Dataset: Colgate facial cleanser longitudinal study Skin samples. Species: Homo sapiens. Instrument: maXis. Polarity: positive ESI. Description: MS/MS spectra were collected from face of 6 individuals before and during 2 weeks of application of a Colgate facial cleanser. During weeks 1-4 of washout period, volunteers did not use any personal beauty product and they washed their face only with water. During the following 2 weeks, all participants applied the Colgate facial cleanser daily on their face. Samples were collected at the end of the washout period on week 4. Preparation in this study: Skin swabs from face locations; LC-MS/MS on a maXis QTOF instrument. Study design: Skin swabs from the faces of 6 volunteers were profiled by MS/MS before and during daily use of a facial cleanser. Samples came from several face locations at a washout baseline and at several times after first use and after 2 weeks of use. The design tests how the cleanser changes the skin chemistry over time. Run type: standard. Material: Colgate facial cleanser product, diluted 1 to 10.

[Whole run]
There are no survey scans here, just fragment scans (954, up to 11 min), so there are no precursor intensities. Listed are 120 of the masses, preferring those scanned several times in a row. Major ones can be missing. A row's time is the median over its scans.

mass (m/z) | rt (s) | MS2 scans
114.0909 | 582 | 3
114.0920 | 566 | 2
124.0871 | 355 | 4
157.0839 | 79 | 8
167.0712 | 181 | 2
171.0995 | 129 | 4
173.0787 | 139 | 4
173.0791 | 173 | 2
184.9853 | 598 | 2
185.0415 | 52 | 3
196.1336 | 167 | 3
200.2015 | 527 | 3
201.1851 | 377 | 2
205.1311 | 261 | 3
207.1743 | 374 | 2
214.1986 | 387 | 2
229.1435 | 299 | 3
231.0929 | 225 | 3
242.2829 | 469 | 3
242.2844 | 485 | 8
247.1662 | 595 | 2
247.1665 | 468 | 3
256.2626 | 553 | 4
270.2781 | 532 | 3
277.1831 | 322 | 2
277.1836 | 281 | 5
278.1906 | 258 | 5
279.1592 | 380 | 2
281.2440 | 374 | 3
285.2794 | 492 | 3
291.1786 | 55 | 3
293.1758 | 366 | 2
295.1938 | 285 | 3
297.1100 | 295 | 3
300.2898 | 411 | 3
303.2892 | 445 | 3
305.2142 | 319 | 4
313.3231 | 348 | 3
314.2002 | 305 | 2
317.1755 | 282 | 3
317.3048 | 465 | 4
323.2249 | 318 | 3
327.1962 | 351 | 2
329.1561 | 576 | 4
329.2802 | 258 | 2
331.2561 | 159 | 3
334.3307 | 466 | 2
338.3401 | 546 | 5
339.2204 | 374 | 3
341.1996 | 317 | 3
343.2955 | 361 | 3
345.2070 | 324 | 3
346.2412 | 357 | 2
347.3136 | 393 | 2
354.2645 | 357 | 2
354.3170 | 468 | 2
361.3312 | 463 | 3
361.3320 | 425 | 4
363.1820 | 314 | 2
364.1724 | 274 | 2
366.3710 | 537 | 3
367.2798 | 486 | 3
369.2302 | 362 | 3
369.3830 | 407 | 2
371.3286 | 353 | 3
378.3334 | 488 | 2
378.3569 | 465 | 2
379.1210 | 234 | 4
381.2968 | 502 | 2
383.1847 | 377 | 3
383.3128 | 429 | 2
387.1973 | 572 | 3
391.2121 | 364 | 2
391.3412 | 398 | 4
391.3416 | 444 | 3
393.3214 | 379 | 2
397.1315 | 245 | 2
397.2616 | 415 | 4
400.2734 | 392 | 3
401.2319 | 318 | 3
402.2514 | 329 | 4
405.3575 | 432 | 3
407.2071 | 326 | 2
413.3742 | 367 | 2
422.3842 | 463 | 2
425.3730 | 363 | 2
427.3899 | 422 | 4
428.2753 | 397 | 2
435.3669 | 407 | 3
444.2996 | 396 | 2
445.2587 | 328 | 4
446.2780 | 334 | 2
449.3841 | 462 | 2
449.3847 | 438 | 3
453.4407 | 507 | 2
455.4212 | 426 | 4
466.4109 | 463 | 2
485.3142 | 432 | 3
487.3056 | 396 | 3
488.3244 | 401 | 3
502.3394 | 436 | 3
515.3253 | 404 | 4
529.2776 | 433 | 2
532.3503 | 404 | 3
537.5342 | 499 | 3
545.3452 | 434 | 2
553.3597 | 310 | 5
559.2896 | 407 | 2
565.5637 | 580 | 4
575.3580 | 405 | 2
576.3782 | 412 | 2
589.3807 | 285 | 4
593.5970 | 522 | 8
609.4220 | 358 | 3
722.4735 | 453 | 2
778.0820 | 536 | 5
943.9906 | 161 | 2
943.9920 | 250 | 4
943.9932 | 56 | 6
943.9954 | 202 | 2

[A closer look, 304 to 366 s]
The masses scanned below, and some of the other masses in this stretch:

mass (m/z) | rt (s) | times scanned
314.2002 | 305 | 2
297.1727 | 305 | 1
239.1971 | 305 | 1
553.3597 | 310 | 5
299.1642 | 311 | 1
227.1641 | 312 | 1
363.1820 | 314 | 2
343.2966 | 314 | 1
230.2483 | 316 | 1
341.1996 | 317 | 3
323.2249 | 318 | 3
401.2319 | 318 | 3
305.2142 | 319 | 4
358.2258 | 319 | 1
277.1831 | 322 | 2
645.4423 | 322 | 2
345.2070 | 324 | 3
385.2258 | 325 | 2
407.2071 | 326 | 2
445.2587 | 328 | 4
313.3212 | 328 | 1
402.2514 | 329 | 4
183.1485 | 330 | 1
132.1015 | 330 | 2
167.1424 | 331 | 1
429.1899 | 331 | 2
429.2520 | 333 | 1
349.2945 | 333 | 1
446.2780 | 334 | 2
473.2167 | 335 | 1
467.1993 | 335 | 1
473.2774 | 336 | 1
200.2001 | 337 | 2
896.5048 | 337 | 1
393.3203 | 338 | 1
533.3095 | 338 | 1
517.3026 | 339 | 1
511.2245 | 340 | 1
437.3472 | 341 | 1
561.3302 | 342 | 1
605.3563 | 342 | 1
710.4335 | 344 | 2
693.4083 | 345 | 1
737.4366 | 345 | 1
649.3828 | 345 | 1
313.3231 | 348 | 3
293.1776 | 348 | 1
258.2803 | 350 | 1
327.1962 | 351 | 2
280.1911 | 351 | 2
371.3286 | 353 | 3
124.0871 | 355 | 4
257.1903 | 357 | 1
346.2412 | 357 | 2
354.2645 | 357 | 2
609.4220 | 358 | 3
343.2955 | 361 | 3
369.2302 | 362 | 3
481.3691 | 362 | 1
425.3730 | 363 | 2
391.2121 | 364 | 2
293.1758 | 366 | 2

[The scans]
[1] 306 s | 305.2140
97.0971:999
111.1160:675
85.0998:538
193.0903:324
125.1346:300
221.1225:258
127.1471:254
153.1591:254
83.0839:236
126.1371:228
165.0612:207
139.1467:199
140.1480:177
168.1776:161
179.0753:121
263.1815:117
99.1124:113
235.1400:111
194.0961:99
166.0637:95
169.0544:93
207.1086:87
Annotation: Low-mass fragments fit 139.1467 C10H19+, 127.1471 C9H19+, 111.1160 C8H15+, 85.0998 C6H13+. Formula: undetermined. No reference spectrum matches.

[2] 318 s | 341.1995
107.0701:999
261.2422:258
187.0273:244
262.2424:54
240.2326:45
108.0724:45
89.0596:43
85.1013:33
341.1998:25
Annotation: Tentatively 2-(2-undecoxyethoxy)ethyl hydrogen sulfate, CCCCCCCCCCCOCCOCCOS(=O)(=O)O or a related isomer (C15H32O6S, [M+H]+). Confidence 0.59. Class: Organic sulfuric acids and derivatives.
Annotated peaks:
89.0596 = C4H9O2+
107.0701 = C4H11O3+
187.0273 = C4H11O6S+
261.2422 = C15H33O3+
341.1998 = precursor

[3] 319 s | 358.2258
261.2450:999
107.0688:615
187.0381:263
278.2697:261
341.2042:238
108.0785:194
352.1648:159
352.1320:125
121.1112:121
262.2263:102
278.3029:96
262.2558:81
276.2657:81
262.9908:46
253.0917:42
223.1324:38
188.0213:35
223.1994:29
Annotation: Appears at about the same time as scan 2, and the two masses fit one molecule, C15H32O6S, as [M+H]+ there and [M+NH4]+ here. That would make the ion C15H36NO6S+.

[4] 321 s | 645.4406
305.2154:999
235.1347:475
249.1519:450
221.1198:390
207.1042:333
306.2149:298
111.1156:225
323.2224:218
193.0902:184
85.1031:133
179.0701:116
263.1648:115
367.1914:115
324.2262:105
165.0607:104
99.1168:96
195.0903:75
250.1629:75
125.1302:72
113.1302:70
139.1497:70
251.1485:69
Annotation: Composition C32H69O8S2+; not identified further. Confidence 0.95.
Annotated peaks:
99.1168 = C7H15+
111.1156 = C8H15+
179.0701 = C10H11O3+
193.0902 = C8H17O3S+
207.1042 = C9H19O3S+
221.1198 = C10H21O3S+
235.1347 = C11H23O3S+
249.1519 = C12H25O3S+
263.1648 = C16H23O3+
305.2154 = C16H33O3S+

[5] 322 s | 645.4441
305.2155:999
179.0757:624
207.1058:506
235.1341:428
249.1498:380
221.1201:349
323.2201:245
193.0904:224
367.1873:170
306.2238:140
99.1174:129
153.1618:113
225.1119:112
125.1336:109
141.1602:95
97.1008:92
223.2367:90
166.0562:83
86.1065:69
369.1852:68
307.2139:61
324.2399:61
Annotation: Composition C32H69O8S2+; not identified further. Confidence 0.95.
Annotated peaks:
97.1008 = C7H13+
99.1174 = C7H15+
125.1336 = C9H17+
193.0904 = C8H17O3S+
207.1058 = C9H19O3S+
221.1201 = C10H21O3S+
225.1119 = C12H17O4+
305.2155 = C16H33O3S+
307.2139 = C16H35OS2+
323.2201 = C19H31O4+

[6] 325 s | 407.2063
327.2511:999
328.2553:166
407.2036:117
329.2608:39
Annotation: Ion C17H36NaO7S+, likely [M+Na]+ of C17H36O7S; structure open. Confidence 0.93.
Chance of each structure for C17H36O7S [M+Na]+:
2-[2-(2-undecoxyethoxy)ethoxy]ethyl hydrogen sulfate, CCCCCCCCCCCOCCOCCOCCOS(=O)(=O)O: 0.45
other: 0.55
Annotated peaks:
327.2511 = C17H36NaO4+
407.2036 = precursor

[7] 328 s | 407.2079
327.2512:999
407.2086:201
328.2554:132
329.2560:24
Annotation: Ion C17H36NaO7S+, likely [M+Na]+ of C17H36O7S; structure open. Confidence 0.94.
Chance of each structure for C17H36O7S [M+Na]+:
2-[2-(2-undecoxyethoxy)ethoxy]ethyl hydrogen sulfate, CCCCCCCCCCCOCCOCCOCCOS(=O)(=O)O: 0.46
other: 0.54
Annotated peaks:
327.2512 = C17H36NaO4+
407.2086 = precursor

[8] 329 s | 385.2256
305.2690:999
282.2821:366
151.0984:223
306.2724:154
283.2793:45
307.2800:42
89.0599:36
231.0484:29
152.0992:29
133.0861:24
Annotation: Elutes with scan 6, and together they fit one molecule, C17H36O7S, as [M+Na]+ there and [M+H]+ here. Tentatively 2-[2-(2-undecoxyethoxy)ethoxy]ethyl hydrogen sulfate, CCCCCCCCCCCOCCOCCOCCOS(=O)(=O)O or a related isomer (C17H36O7S, [M+H]+). A better scan would help confirm this. Confidence 0.62.
Annotated peaks:
305.2690 = C17H37O4+

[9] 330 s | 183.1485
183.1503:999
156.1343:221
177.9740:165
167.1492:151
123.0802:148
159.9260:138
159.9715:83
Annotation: Best ion formula, uncertain: C10H19N2O+. This spectrum alone may not be enough to confirm it.

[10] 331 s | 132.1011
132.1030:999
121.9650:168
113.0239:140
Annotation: Composition C6H14NO2+; not identified further. A better scan would help confirm this.

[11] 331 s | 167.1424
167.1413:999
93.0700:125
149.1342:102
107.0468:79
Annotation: Ion C11H19O+, likely [M+H]+ of C11H18O; structure open.

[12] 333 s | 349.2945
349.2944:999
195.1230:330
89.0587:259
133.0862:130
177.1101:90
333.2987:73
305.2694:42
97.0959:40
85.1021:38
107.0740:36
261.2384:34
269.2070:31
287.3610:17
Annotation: Ion C19H41O5+, likely [M+H]+ of C19H40O5; structure open. Confidence 0.95. Class: Organooxygen compounds.
Annotated peaks:
85.1021 = C6H13+
195.1230 = C8H19O5+
305.2694 = C17H37O4+
349.2944 = precursor

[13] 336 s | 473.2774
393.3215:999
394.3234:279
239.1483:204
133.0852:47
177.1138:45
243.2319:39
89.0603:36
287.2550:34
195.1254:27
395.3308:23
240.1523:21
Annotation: Ion C21H45O9S+, likely [M+H]+ of C21H44O9S; structure open. Confidence 0.91. Class: Organic sulfuric acids and derivatives.
Chance of each structure for C21H44O9S [M+H]+:
CCCCCCCCCCCOCCOCCOCCOCCOCCOS(=O)(=O)O (in silico): 0.20
other: 0.80
Annotated peaks:
133.0852 = C6H13O3+
239.1483 = C10H23O6+
393.3215 = C21H45O6+

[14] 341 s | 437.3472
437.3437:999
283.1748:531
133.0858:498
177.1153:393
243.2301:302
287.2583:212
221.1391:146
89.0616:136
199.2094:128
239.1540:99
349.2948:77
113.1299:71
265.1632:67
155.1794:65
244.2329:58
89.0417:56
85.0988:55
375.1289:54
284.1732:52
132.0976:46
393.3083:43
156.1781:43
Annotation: Ion C23H49O7+, likely [M+H]+ of C23H48O7; structure open. Confidence 0.92.
Chance of each structure for C23H48O7 [M+H]+:
CCCCCCCCCCCOCCOCCOCCOCCOCCOCCO: 0.40
other: 0.60
Annotated peaks:
133.0858 = C6H13O3+
155.1794 = C11H23+
221.1391 = C10H21O5+
243.2301 = C15H31O2+
265.1632 = C12H25O6+
283.1748 = C12H27O7+
287.2583 = C17H35O3+
349.2948 = C19H41O5+
437.3437 = precursor

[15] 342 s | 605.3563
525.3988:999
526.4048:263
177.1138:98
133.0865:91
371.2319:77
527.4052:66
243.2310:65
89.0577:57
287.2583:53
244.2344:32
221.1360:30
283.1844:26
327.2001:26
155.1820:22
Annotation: Ion C27H57O12S+, likely [M+H]+ of C27H56O12S; structure open. Confidence 0.96. Class: Organic sulfuric acids and derivatives.
Chance of each structure for C27H56O12S [M+H]+:
CCCCCCCCCCCOCCOCCOCCOCCOCCOCCOCCOCCOS(=O)(=O)O (in silico): 0.22
other: 0.78
Annotated peaks:
133.0865 = C6H13O3+
243.2310 = C15H31O2+
287.2583 = C17H35O3+
525.3988 = C27H57O9+

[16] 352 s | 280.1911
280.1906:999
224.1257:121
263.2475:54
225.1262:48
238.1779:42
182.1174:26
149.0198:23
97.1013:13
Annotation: Best ion formula, uncertain: C16H26NO3+.

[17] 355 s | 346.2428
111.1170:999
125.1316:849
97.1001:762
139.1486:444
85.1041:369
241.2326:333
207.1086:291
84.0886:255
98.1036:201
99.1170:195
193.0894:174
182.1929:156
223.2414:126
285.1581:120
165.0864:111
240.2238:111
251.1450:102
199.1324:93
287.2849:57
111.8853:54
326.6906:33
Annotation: Best ion formula, uncertain: C18H36NO3S+. A better scan would help confirm this. Confidence 0.78.
Annotated peaks:
97.1001 = C7H13+
99.1170 = C7H15+
111.1170 = C8H15+
125.1316 = C9H17+
139.1486 = C10H19+
193.0894 = C8H17O3S+
199.1324 = C11H19O3+
223.2414 = C16H31+
251.1450 = C15H23OS+

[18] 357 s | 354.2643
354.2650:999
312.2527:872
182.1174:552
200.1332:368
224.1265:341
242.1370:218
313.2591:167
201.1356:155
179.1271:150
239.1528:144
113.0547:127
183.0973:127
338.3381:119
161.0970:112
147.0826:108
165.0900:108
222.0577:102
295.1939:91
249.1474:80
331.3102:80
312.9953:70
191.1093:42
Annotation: Best ion formula, uncertain: C20H36NO4+. A better scan would help confirm this. Confidence 0.79.
Annotated peaks:
161.0970 = C11H13O+
165.0900 = C10H13O2+
179.1271 = C8H19O4+
182.1174 = C10H16NO2+
224.1265 = C12H18NO3+
242.1370 = C12H20NO4+
312.2527 = C18H34NO3+
354.2650 = precursor

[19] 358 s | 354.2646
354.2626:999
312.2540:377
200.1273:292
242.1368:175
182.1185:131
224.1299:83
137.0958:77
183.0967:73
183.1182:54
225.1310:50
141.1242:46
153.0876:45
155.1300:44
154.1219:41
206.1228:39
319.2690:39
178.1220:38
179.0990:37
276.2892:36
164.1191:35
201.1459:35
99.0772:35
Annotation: Best ion formula, uncertain: C20H36NO4+. Confidence 0.81.
Annotated peaks:
137.0958 = C9H13O+
154.1219 = C9H16NO+
178.1220 = C11H16NO+
182.1185 = C10H16NO2+
200.1273 = C10H18NO3+
242.1368 = C12H20NO4+
312.2540 = C18H34NO3+
354.2626 = precursor

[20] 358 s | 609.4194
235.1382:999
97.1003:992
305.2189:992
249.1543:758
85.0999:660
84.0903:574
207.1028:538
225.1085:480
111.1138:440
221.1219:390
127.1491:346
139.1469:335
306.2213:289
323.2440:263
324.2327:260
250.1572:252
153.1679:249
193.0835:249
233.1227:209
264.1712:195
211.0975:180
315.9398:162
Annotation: Low-mass fragments fit 139.1469 C10H19+, 127.1491 C9H19+, 97.1003 C7H13+, 85.0999 C6H13+. Formula: undetermined. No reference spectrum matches.

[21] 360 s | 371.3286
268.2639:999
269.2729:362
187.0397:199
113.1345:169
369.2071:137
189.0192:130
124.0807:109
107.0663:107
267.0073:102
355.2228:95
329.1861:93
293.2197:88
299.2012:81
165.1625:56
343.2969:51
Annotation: Formula candidates: C21H43N2O3+ 0.10. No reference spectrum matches.

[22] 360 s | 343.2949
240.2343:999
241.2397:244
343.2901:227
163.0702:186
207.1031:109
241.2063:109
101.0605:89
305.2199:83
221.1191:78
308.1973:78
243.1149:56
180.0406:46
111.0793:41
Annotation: Composition C19H39N2O3+; not identified further. A better scan would help confirm this.

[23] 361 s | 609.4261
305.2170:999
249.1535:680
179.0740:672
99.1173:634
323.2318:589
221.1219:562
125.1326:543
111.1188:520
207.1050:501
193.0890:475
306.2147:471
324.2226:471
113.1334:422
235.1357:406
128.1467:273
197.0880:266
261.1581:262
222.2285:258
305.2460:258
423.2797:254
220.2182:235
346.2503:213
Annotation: The ion at 305.2170 would be the monomer if this is a proton-bound dimer. Low-mass fragments fit 125.1326 C9H17+, 113.1334 C8H17+, 99.1173 C7H15+. Formula: undetermined. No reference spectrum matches.

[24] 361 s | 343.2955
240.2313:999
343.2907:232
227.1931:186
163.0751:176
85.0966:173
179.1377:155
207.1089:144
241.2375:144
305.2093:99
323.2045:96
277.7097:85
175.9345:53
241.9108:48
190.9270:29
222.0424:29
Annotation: Composition C19H39N2O3+; not identified further. Confidence 0.98. Class: Carboxylic acids and derivatives.
Annotated peaks:
163.0751 = C10H11O2+
179.1377 = C7H19N2O3+
240.2313 = C15H30NO+

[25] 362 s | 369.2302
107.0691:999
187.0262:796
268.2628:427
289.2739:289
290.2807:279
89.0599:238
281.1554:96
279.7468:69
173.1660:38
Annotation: Ion C17H37O6S+, likely [M+H]+ of C17H36O6S; structure open. Confidence 0.84. Class: Organic sulfuric acids and derivatives.
Chance of each structure for C17H36O6S [M+H]+:
2-(2-tridecoxyethoxy)ethyl hydrogen sulfate, CCCCCCCCCCCCCOCCOCCOS(=O)(=O)O: 0.46
2-(2-tridecan-2-yloxyethoxy)ethyl hydrogen sulfate, CCCCCCCCCCCC(C)OCCOCCOS(=O)(=O)O: 0.12
other: 0.42
Annotated peaks:
89.0599 = C4H9O2+
107.0691 = C4H11O3+
187.0262 = C4H11O6S+
281.1554 = C16H25O2S+
289.2739 = C17H37O3+

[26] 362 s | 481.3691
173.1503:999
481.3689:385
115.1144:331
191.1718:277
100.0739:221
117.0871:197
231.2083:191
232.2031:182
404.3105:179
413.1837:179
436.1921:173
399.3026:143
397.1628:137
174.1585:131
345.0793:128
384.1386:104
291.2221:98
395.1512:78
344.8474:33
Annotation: Best ion formula, uncertain: C25H53O8+. A better scan would help confirm this. Much of the strong signal is not assigned to this ion.

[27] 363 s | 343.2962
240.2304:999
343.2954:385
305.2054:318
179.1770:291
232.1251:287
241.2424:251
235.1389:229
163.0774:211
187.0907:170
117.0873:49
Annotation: Best ion formula, uncertain: C19H39N2O3+. Much of the strong signal is not assigned to this ion.

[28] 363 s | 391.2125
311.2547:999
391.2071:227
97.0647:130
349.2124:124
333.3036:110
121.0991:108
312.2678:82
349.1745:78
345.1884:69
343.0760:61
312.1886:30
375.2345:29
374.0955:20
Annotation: Elutes with scan 25, and the two masses fit one molecule, C17H36O6S, as [M+H]+ there and [M+Na]+ here. [M+Na]+ of C17H36O6S; probably 2-(2-tridecoxyethoxy)ethyl hydrogen sulfate, CCCCCCCCCCCCCOCCOCCOS(=O)(=O)O or a near isomer. Confidence 0.72.
Annotated peaks:
97.0647 = C6H9O+
311.2547 = C17H36NaO3+

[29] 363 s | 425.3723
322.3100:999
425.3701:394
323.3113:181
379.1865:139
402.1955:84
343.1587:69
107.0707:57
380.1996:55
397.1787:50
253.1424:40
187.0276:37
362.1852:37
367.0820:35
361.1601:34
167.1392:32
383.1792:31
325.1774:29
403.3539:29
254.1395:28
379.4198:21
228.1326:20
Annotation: Ion C25H49N2O3+, likely [M+H]+ of C25H48N2O3; structure open. A better scan would help confirm this. Confidence 0.90.
Chance of each structure:
CCCCCCCCC=CCCCCCCCC(=O)NCCC[N+](C)(C)CC(=O)[O-] as [M+H]+: 0.34
CCCCCCCCC=CCCCCCCCC(=O)NCCC[N+](C)(C)CC(=O)O as [M]+: 0.17
CCCCCCC=CCCCCCCCCCC(=O)NCCC[N+](C)(C)CC(=O)[O-] as [M+H]+: 0.05
other: 0.44
Annotated peaks:
107.0707 = C4H11O3+
322.3100 = C21H40NO+
425.3701 = precursor

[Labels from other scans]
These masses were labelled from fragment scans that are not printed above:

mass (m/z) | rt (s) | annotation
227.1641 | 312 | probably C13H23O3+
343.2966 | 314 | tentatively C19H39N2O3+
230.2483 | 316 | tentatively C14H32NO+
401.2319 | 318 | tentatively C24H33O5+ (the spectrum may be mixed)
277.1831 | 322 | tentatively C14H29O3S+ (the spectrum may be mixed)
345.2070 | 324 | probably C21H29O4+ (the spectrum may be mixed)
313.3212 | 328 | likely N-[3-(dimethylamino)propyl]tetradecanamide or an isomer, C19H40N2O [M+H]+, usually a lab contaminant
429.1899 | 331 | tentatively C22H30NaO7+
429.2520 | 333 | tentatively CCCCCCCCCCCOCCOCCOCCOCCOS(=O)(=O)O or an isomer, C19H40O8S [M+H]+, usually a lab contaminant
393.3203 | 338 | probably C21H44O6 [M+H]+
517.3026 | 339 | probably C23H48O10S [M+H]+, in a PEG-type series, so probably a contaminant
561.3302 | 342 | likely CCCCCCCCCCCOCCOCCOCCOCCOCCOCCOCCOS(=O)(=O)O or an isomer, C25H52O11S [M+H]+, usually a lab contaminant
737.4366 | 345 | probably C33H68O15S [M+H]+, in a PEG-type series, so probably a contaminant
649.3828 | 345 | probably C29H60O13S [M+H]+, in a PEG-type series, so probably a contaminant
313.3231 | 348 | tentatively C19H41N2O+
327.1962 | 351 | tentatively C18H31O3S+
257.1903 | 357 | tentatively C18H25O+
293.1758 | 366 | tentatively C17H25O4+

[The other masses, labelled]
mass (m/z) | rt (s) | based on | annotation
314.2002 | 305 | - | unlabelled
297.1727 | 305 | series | likely an ethoxylated polymer, in a series 44.026 Da apart in neutral mass
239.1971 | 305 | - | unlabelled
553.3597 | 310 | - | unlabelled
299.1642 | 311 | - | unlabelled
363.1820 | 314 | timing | probably [M+Na]+ of the molecule that gives 341.1996 (tentatively 2-(2-undecoxyethoxy)ethyl hydrogen sulfate or an isomer), usually a lab contaminant
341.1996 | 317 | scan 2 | tentatively 2-(2-undecoxyethoxy)ethyl hydrogen sulfate or an isomer, C15H32O6S [M+H]+, usually a lab contaminant
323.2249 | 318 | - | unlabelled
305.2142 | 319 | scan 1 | unlabelled
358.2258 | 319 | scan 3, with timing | probably [M+NH4]+ of the molecule that gives 341.1996 (tentatively 2-(2-undecoxyethoxy)ethyl hydrogen sulfate or an isomer), usually a lab contaminant
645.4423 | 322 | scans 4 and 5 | C32H69O8S2+
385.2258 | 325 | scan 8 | tentatively 2-[2-(2-undecoxyethoxy)ethoxy]ethyl hydrogen sulfate or an isomer, C17H36O7S [M+H]+, usually a lab contaminant
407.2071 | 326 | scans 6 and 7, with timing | probably [M+Na]+ of the molecule that gives 385.2258 (C17H36O7S), usually a lab contaminant
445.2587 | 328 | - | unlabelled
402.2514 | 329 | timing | probably [M+NH4]+ of the molecule that gives 385.2258 (C17H36O7S), usually a lab contaminant
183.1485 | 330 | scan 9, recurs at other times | tentatively C10H19N2O+ (perhaps background, or a peak's tail)
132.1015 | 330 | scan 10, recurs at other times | probably C6H14NO2+ (perhaps background, or a peak's tail)
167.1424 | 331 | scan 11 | probably C11H18O [M+H]+
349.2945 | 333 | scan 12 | probably C19H40O5 [M+H]+
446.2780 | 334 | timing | probably [M+NH4]+ of the molecule that gives 429.2520 (tentatively CCCCCCCCCCCOCCOCCOCCOCCOS(=O)(=O)O or an isomer), usually a lab contaminant
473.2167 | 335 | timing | probably [M+2Na-H]+ of the molecule that gives 429.2520 (tentatively CCCCCCCCCCCOCCOCCOCCOCCOS(=O)(=O)O or an isomer), usually a lab contaminant
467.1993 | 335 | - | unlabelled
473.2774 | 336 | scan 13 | probably C21H44O9S [M+H]+, in a PEG-type series, so probably a contaminant
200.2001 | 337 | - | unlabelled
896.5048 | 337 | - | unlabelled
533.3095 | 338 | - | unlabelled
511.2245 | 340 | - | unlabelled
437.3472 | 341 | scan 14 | probably C23H48O7 [M+H]+
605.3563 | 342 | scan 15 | probably C27H56O12S [M+H]+, in a PEG-type series, so probably a contaminant
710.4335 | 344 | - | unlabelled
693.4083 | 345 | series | likely an ethoxylated polymer, in a series 44.026 Da apart in neutral mass
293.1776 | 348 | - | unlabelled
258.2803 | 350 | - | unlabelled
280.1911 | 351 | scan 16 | tentatively C16H26NO3+
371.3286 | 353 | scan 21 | unlabelled
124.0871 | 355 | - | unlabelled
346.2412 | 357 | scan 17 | tentatively C18H36NO3S+
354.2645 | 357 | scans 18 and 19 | tentatively C20H36NO4+
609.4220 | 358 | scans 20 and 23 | unlabelled
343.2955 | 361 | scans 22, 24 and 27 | probably C19H39N2O3+
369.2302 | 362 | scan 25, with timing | probably [M+H]+ of the molecule that gives 391.2121 (likely 2-(2-tridecoxyethoxy)ethyl hydrogen sulfate or an isomer), usually a lab contaminant
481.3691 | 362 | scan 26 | tentatively C25H53O8+ (the spectrum may be mixed)
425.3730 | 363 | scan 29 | probably C25H48N2O3 [M+H]+
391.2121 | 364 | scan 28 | likely 2-(2-tridecoxyethoxy)ethyl hydrogen sulfate or an isomer, C17H36O6S [M+Na]+, usually a lab contaminant

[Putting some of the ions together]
- At 317 s, 3 masses probably come from one molecule, tentatively 2-(2-undecoxyethoxy)ethyl hydrogen sulfate or an isomer (C15H32O6S), usually a lab contaminant: 341.1996 [M+H]+, 363.1820 [M+Na]+ and 358.2258 [M+NH4]+.
- At 325 s, 3 masses probably come from one molecule, tentatively 2-[2-(2-undecoxyethoxy)ethoxy]ethyl hydrogen sulfate or an isomer (C17H36O7S), usually a lab contaminant: 385.2258 [M+H]+, 407.2071 [M+Na]+ and 402.2514 [M+NH4]+.
- At 333 s, 3 masses probably come from one molecule, tentatively CCCCCCCCCCCOCCOCCOCCOCCOS(=O)(=O)O or an isomer (C19H40O8S), usually a lab contaminant: 429.2520 [M+H]+, 446.2780 [M+NH4]+ and 473.2167 [M+2Na-H]+.
- At 364 s, 2 masses probably come from one molecule, likely 2-(2-tridecoxyethoxy)ethyl hydrogen sulfate or an isomer (C17H36O6S), usually a lab contaminant: 391.2121 [M+Na]+ and 369.2302 [M+H]+.